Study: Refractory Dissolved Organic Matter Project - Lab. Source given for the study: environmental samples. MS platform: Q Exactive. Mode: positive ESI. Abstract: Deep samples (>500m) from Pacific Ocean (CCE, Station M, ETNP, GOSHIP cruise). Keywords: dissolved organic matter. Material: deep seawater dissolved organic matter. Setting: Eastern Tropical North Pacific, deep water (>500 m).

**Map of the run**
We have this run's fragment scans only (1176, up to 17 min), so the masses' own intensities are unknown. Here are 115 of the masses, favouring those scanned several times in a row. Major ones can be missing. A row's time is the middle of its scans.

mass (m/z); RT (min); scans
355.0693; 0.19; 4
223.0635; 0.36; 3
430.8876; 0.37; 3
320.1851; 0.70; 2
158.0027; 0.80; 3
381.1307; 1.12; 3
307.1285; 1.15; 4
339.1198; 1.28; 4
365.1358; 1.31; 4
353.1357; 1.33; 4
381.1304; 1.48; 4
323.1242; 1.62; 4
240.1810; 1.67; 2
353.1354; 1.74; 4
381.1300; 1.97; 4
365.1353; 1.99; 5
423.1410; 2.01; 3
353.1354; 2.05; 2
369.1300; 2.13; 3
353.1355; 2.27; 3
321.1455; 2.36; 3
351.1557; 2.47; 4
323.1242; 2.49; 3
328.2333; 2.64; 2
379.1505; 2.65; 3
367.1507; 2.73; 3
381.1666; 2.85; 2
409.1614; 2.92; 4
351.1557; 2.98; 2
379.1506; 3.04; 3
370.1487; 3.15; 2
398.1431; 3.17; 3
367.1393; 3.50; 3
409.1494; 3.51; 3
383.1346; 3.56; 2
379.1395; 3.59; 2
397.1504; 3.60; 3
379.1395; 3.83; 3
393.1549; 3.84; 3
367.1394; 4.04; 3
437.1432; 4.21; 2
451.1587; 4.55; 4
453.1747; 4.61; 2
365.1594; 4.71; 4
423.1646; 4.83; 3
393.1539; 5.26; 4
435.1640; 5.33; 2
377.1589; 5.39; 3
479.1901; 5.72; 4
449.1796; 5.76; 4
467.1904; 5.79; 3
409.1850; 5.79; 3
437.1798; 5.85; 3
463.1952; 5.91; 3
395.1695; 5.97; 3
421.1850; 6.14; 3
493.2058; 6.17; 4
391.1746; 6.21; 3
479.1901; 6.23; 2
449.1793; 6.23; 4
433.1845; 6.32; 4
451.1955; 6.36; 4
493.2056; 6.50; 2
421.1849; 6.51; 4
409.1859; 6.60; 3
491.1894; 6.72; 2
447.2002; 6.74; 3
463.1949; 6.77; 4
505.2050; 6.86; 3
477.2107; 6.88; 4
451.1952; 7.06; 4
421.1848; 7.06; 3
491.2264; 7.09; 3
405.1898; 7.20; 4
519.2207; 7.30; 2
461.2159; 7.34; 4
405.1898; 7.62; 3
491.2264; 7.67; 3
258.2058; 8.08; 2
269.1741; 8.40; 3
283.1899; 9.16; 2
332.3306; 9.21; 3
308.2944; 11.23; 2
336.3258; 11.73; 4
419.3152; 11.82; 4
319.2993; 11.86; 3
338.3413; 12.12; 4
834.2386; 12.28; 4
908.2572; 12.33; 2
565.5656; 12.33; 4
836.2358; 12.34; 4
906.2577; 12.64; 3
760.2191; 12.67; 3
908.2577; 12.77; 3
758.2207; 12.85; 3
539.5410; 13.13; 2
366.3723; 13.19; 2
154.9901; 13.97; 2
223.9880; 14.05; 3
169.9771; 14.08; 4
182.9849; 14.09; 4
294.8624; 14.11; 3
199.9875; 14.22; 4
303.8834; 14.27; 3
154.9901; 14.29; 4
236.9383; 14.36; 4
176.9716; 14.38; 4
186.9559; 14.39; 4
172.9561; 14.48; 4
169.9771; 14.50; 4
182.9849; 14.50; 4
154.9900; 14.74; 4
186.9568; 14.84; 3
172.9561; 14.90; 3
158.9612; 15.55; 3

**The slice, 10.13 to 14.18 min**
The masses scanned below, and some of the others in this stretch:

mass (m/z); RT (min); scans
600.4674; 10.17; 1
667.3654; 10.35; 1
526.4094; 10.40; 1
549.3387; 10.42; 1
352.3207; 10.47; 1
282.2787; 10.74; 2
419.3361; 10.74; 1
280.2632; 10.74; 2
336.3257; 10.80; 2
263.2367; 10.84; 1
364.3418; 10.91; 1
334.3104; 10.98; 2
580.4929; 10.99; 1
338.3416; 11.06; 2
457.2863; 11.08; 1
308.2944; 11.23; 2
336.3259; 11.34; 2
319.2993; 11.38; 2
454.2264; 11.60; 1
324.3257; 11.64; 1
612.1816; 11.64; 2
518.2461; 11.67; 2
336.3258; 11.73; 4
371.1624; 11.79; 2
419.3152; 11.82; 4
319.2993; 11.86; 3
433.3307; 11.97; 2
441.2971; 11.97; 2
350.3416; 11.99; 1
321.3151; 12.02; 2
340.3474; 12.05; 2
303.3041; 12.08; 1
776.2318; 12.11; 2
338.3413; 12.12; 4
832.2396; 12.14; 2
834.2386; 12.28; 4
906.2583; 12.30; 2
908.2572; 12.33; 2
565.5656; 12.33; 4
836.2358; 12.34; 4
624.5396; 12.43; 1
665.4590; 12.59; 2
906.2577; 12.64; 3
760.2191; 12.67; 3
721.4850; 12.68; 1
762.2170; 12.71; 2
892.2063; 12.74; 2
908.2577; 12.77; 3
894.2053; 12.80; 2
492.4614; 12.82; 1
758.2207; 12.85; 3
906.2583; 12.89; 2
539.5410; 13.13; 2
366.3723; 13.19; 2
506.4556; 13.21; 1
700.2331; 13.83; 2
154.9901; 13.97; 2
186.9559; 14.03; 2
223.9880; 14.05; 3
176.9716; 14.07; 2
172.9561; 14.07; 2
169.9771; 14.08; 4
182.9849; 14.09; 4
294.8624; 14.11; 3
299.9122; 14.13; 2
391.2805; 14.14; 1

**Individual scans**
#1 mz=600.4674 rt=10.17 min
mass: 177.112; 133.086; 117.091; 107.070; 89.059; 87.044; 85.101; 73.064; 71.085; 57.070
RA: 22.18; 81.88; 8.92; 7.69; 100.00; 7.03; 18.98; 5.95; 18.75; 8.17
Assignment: [M+NH4]+, C30H62O10, CCCCCCCCCCCCOCCOCCOCCOCCOCCOCCOCCOCCOCCO, Polidocanol [level 2] Chain, branch and double-bond positions are not determined.
Peaks:
- m/z 177.112 C8H17O4+
- m/z 133.086 C6H13O3+
- m/z 117.091 C6H13O2+
- m/z 107.070 C4H11O3+
- m/z 89.059 C4H9O2+
- m/z 87.044 C4H7O2+
- m/z 85.101 C6H13+
- m/z 73.064 C4H9O+
- m/z 71.085 C5H11+
- m/z 57.070 C4H9+

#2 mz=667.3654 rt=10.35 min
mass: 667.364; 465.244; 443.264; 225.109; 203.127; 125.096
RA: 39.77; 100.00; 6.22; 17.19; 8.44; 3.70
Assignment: C33H56NaO12+; most likely C33H56O12 as [M+Na]+. No structure assigned.
Candidates for C33H56O12 [M+Na]+, with the chance of each:
- 0.20 COC(=O)CCCCCCCC(=O)OCC(COC(=O)CCCCCCCC(=O)OC)OC(=O)CCCCCCCC(=O)OC (in silico)
- 0.80 something else
Peaks:
- m/z 667.364 C33H56NaO12+ (precursor)
- m/z 465.244 C23H38NaO8+
- m/z 443.264 C23H39O8+
- m/z 225.109 C10H18NaO4+
- m/z 203.127 C10H19O4+

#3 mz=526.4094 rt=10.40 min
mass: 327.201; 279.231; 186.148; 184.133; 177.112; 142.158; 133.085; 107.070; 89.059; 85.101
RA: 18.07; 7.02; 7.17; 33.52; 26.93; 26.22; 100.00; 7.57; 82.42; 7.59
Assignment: Tentative composition C30H56NO6+.
Peaks:
- m/z 279.231 C18H31O2+
- m/z 186.148 C10H20NO2+
- m/z 184.133 C10H18NO2+
- m/z 142.158 C9H20N+
- m/z 107.070 C4H11O3+
- m/z 85.101 C6H13+

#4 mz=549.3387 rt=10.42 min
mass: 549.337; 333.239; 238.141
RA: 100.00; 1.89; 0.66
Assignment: C29H50NaO8+; most likely C29H50O8 as [M+Na]+. No structure assigned. Another ion of the same compound would help confirm this.
Peaks:
- m/z 549.337 C29H50NaO8+ (precursor)
- m/z 333.239 C19H34NaO3+

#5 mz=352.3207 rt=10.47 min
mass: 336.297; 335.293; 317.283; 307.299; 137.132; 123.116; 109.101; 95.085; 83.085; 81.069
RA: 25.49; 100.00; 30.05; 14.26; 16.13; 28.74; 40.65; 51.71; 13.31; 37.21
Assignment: Ion formula C22H42NO2+; adduct and structure open.
Peaks:
- m/z 335.293 C22H39O2+
- m/z 317.283 C22H37O+
- m/z 307.299 C21H39O+
- m/z 137.132 C10H17+
- m/z 123.116 C9H15+
- m/z 109.101 C8H13+
- m/z 95.085 C7H11+
- m/z 83.085 C6H11+
- m/z 81.069 C6H9+

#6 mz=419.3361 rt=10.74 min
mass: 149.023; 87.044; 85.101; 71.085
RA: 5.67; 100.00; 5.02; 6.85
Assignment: C23H47O6+; most likely C23H46O6 as [M+H]+. No structure assigned.
Candidates for C23H46O6 [M+H]+, with the chance of each:
- 0.26 2-[2-[2-(2-tridecoxyethoxy)ethoxy]ethoxy]ethyl acetate, CCCCCCCCCCCCCOCCOCCOCCOCCOC(C)=O
- 0.03 CCCCOCCOCCOCCOCCCC(=O)OCCC(C)CC(C)(C)C
- 0.71 something else
Peaks:
- m/z 87.044 C4H7O2+
- m/z 85.101 C6H13+
- m/z 71.085 C5H11+

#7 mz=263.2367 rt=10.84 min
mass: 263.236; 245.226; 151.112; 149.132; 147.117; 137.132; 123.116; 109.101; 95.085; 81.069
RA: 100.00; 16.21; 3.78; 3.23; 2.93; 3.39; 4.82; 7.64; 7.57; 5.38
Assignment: Ion formula C18H31O+; adduct and structure open.
Peaks:
- m/z 263.236 C18H31O+ (precursor)
- m/z 245.226 C18H29+
- m/z 151.112 C10H15O+
- m/z 149.132 C11H17+
- m/z 147.117 C11H15+
- m/z 137.132 C10H17+
- m/z 123.116 C9H15+
- m/z 109.101 C8H13+
- m/z 95.085 C7H11+
- m/z 81.069 C6H9+

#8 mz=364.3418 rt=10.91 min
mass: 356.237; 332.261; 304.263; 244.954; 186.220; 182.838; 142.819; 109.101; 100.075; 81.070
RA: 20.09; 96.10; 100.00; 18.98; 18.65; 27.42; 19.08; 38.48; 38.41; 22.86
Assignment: Ion formula C20H46NO4+; adduct and structure open. Another ion of the same compound would help confirm this.

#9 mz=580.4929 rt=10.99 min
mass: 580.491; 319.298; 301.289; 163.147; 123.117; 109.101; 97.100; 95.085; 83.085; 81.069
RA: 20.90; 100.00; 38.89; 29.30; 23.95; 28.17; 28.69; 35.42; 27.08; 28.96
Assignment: Tentative composition C35H66NO5+.
Peaks:
- m/z 580.491 C35H66NO5+ (precursor)
- m/z 319.298 C22H39O+
- m/z 301.289 C22H37+
- m/z 163.147 C12H19+
- m/z 123.117 C9H15+
- m/z 109.101 C8H13+
- m/z 97.100 C7H13+
- m/z 95.085 C7H11+
- m/z 83.085 C6H11+
- m/z 81.069 C6H9+

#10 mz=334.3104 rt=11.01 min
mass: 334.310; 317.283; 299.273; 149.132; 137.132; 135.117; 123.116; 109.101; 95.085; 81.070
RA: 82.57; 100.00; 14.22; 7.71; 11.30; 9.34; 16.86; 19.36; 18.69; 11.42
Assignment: Ion formula C22H40NO+; adduct and structure open.
Peaks:
- m/z 334.310 C22H40NO+ (precursor)
- m/z 317.283 C22H37O+
- m/z 299.273 C22H35+
- m/z 149.132 C11H17+
- m/z 137.132 C10H17+
- m/z 135.117 C10H15+
- m/z 123.116 C9H15+
- m/z 109.101 C8H13+
- m/z 95.085 C7H11+
- m/z 81.070 C6H9+

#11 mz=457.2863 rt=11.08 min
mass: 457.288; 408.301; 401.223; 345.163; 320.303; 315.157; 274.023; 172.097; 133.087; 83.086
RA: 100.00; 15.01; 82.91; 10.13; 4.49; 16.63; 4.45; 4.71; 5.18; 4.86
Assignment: Precursor loses C4H8 to 401.223. Fragments with one fitting formula: 172.097 C8H14NO3+, 83.086 C6H11+.

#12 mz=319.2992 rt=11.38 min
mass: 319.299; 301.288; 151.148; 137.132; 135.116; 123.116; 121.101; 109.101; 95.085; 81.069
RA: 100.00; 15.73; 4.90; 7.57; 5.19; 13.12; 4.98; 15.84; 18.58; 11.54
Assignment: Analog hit: FA 18:2 | [M+H-H2O]+ | delta +56.0626 | +C4H8. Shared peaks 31, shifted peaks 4. That gives C22H39O+. Reads as C4H8 more (longer chain). Treat the relationship as a lead only.
Peaks:
- m/z 319.299 C22H39O+ (precursor)
- m/z 301.288 C22H37+
- m/z 151.148 C11H19+
- m/z 137.132 C10H17+
- m/z 135.116 C10H15+
- m/z 123.116 C9H15+
- m/z 121.101 C9H13+
- m/z 109.101 C8H13+
- m/z 95.085 C7H11+
- m/z 81.069 C6H9+

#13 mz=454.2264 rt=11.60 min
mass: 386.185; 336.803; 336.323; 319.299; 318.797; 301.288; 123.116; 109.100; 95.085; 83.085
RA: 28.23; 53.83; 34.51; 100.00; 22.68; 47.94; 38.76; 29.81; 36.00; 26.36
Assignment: Fragments with one fitting formula: 123.116 C9H15+, 95.085 C7H11+, 83.085 C6H11+.

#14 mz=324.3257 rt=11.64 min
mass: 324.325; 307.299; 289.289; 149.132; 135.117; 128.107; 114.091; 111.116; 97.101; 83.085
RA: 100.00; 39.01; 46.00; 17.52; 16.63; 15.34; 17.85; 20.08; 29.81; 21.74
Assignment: Probably FA 21:1 amide, C21H41NO, as [M+H]+.
Peaks:
- m/z 324.325 C21H42NO+ (precursor)
- m/z 307.299 C21H39O+
- m/z 289.289 C21H37+
- m/z 149.132 C11H17+
- m/z 135.117 C10H15+
- m/z 128.107 C7H14NO+
- m/z 114.091 C6H12NO+
- m/z 111.116 C8H15+
- m/z 97.101 C7H13+
- m/z 83.085 C6H11+

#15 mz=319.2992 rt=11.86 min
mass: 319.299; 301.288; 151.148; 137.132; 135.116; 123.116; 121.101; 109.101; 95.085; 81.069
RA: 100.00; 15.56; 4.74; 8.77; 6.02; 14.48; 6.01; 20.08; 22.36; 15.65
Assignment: Ion formula C22H39O+; adduct and structure open.
Peaks:
- m/z 319.299 C22H39O+ (precursor)
- m/z 301.288 C22H37+
- m/z 151.148 C11H19+
- m/z 137.132 C10H17+
- m/z 135.116 C10H15+
- m/z 123.116 C9H15+
- m/z 121.101 C9H13+
- m/z 109.101 C8H13+
- m/z 95.085 C7H11+
- m/z 81.069 C6H9+

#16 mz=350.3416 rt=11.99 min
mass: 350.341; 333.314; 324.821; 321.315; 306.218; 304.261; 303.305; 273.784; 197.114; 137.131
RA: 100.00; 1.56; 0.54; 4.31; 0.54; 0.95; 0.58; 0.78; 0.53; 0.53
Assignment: Tentative composition C23H44NO+.
Peaks:
- m/z 350.341 C23H44NO+ (precursor)
- m/z 333.314 C23H41O+
- m/z 321.315 C22H41O+
- m/z 137.131 C10H17+

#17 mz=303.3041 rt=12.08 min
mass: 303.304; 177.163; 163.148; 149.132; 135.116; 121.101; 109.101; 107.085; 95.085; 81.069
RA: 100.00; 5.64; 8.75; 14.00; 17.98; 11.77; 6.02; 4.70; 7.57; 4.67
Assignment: Ion formula C22H39+; adduct and structure open.
Peaks:
- m/z 303.304 C22H39+ (precursor)
- m/z 177.163 C13H21+
- m/z 163.148 C12H19+
- m/z 149.132 C11H17+
- m/z 135.116 C10H15+
- m/z 121.101 C9H13+
- m/z 109.101 C8H13+
- m/z 107.085 C8H11+
- m/z 95.085 C7H11+
- m/z 81.069 C6H9+

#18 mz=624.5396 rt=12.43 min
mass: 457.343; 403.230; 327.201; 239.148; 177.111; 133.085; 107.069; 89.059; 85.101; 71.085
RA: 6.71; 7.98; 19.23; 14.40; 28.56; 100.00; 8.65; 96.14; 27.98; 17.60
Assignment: Tentative composition C34H74NO8+.
Candidates for C34H70O8 [M+NH4]+, with the chance of each:
- 0.30 CCCCCCCCCCOCCOCCOCCOCCOCCOCCOCCOCCCCCCCCCC
- 0.06 CC(C)CCCC(C)CCCC(C)CCCC(C)CCOCCOCCOCCOCCOCCOCCOCCO
- 0.06 CCCCCCCCCCCCCCCCCCCCOCCOCCOCCOCCOCCOCCOCCO (in silico)
- 0.58 something else
Peaks:
- m/z 327.201 C14H31O8+
- m/z 239.148 C10H23O6+
- m/z 107.069 C4H11O3+
- m/z 85.101 C6H13+
- m/z 71.085 C5H11+

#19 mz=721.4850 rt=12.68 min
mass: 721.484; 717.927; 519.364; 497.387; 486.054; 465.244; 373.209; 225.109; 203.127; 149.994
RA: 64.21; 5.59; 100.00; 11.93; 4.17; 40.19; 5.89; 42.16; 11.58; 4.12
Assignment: C39H70NaO10+; most likely C39H70O10 as [M+Na]+. No structure assigned.
Candidates for C39H70O10 [M+Na]+, with the chance of each:
- 0.16 CCCCCCCCCCCCCCCC(=O)OCC(COC(=O)CCCCCCCC(=O)OC)OC(=O)CCCCCCCC(=O)OC (in silico)
- 0.05 CCCCCCCCCCCCCCCC(=O)OC(COC(=O)CCCCCCCC(=O)OC)COC(=O)CCCCCCCC(=O)OC (in silico)
- 0.79 something else
Peaks:
- m/z 721.484 C39H70NaO10+ (precursor)
- m/z 465.244 C23H38NaO8+
- m/z 225.109 C10H18NaO4+
- m/z 203.127 C10H19O4+

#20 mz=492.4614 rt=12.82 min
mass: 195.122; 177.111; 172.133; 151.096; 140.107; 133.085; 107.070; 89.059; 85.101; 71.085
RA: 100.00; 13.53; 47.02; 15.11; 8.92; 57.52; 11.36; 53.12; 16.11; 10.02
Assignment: Tentative composition C28H62NO5+.
Peaks:
- m/z 195.122 C8H19O5+
- m/z 172.133 C9H18NO2+
- m/z 151.096 C6H15O4+
- m/z 107.070 C4H11O3+
- m/z 85.101 C6H13+
- m/z 71.085 C5H11+

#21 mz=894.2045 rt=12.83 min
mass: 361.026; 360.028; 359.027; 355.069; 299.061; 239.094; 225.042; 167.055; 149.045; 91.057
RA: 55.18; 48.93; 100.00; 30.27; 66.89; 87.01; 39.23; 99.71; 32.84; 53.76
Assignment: Reads as siloxane background ion.

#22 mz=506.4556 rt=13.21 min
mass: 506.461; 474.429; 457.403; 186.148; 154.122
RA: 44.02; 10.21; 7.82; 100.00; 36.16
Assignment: Ion formula C32H60NO3+; adduct and structure open.
Peaks:
- m/z 474.429 C31H56NO2+
- m/z 457.403 C31H53O2+
- m/z 186.148 C10H20NO2+
- m/z 154.122 C9H16NO+

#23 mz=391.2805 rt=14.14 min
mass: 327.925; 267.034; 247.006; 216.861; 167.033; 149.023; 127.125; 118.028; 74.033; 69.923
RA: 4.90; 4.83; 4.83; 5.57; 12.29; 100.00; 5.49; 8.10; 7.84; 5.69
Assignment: Tentative composition C22H40NaO4+.

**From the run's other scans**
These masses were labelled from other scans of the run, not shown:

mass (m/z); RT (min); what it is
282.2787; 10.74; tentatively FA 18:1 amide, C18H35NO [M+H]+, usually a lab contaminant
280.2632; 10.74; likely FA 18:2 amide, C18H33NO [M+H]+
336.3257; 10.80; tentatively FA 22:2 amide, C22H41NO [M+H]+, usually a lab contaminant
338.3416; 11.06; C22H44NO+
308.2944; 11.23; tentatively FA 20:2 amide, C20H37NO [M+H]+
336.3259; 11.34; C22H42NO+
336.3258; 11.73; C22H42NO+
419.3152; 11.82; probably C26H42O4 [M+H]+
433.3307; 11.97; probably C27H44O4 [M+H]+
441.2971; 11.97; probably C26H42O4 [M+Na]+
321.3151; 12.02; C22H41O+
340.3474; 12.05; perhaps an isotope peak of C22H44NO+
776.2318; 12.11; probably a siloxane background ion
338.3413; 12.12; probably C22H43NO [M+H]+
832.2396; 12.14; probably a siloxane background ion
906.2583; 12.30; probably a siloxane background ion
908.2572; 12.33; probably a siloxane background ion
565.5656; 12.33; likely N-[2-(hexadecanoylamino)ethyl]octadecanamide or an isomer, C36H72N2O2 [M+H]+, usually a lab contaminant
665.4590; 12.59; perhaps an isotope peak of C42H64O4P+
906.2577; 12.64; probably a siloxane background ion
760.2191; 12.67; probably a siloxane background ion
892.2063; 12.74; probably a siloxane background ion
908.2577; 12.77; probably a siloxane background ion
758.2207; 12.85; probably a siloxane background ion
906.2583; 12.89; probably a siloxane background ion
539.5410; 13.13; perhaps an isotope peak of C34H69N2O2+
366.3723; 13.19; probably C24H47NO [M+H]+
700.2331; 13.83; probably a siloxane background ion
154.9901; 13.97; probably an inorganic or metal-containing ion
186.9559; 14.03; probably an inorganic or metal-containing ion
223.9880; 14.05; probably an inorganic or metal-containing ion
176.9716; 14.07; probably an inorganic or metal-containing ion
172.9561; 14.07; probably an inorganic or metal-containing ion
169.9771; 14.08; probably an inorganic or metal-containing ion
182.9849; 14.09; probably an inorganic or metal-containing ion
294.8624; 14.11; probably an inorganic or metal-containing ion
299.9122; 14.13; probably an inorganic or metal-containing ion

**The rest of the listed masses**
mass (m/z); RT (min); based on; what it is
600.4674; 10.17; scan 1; putatively Polidocanol or an isomer, C30H62O10 [M+NH4]+, usually a lab contaminant
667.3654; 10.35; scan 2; probably C33H56O12 [M+Na]+
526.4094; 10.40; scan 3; tentatively C30H56NO6+
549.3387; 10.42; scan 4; probably C29H50O8 [M+Na]+
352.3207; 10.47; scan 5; C22H42NO2+
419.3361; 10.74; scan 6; probably C23H46O6 [M+H]+
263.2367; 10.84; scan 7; C18H31O+
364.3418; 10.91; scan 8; probably C20H46NO4+
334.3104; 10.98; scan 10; C22H40NO+
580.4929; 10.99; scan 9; tentatively C35H66NO5+
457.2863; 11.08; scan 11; unknown
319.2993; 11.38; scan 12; C22H39O+
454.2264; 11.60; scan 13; unknown
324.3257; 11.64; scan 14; likely FA 21:1 amide, C21H41NO [M+H]+
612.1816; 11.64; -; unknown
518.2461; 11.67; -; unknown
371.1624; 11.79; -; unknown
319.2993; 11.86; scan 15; C22H39O+
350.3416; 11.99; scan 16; tentatively C23H44NO+
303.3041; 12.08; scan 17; C22H39+
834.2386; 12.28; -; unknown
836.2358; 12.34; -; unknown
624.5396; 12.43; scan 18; tentatively C34H74NO8+
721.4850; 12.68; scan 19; probably C39H70O10 [M+Na]+
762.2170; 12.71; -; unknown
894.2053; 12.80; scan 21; probably a siloxane background ion
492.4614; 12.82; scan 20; tentatively C28H62NO5+
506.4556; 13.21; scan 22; C32H60NO3+
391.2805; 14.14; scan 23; tentatively C22H40NaO4+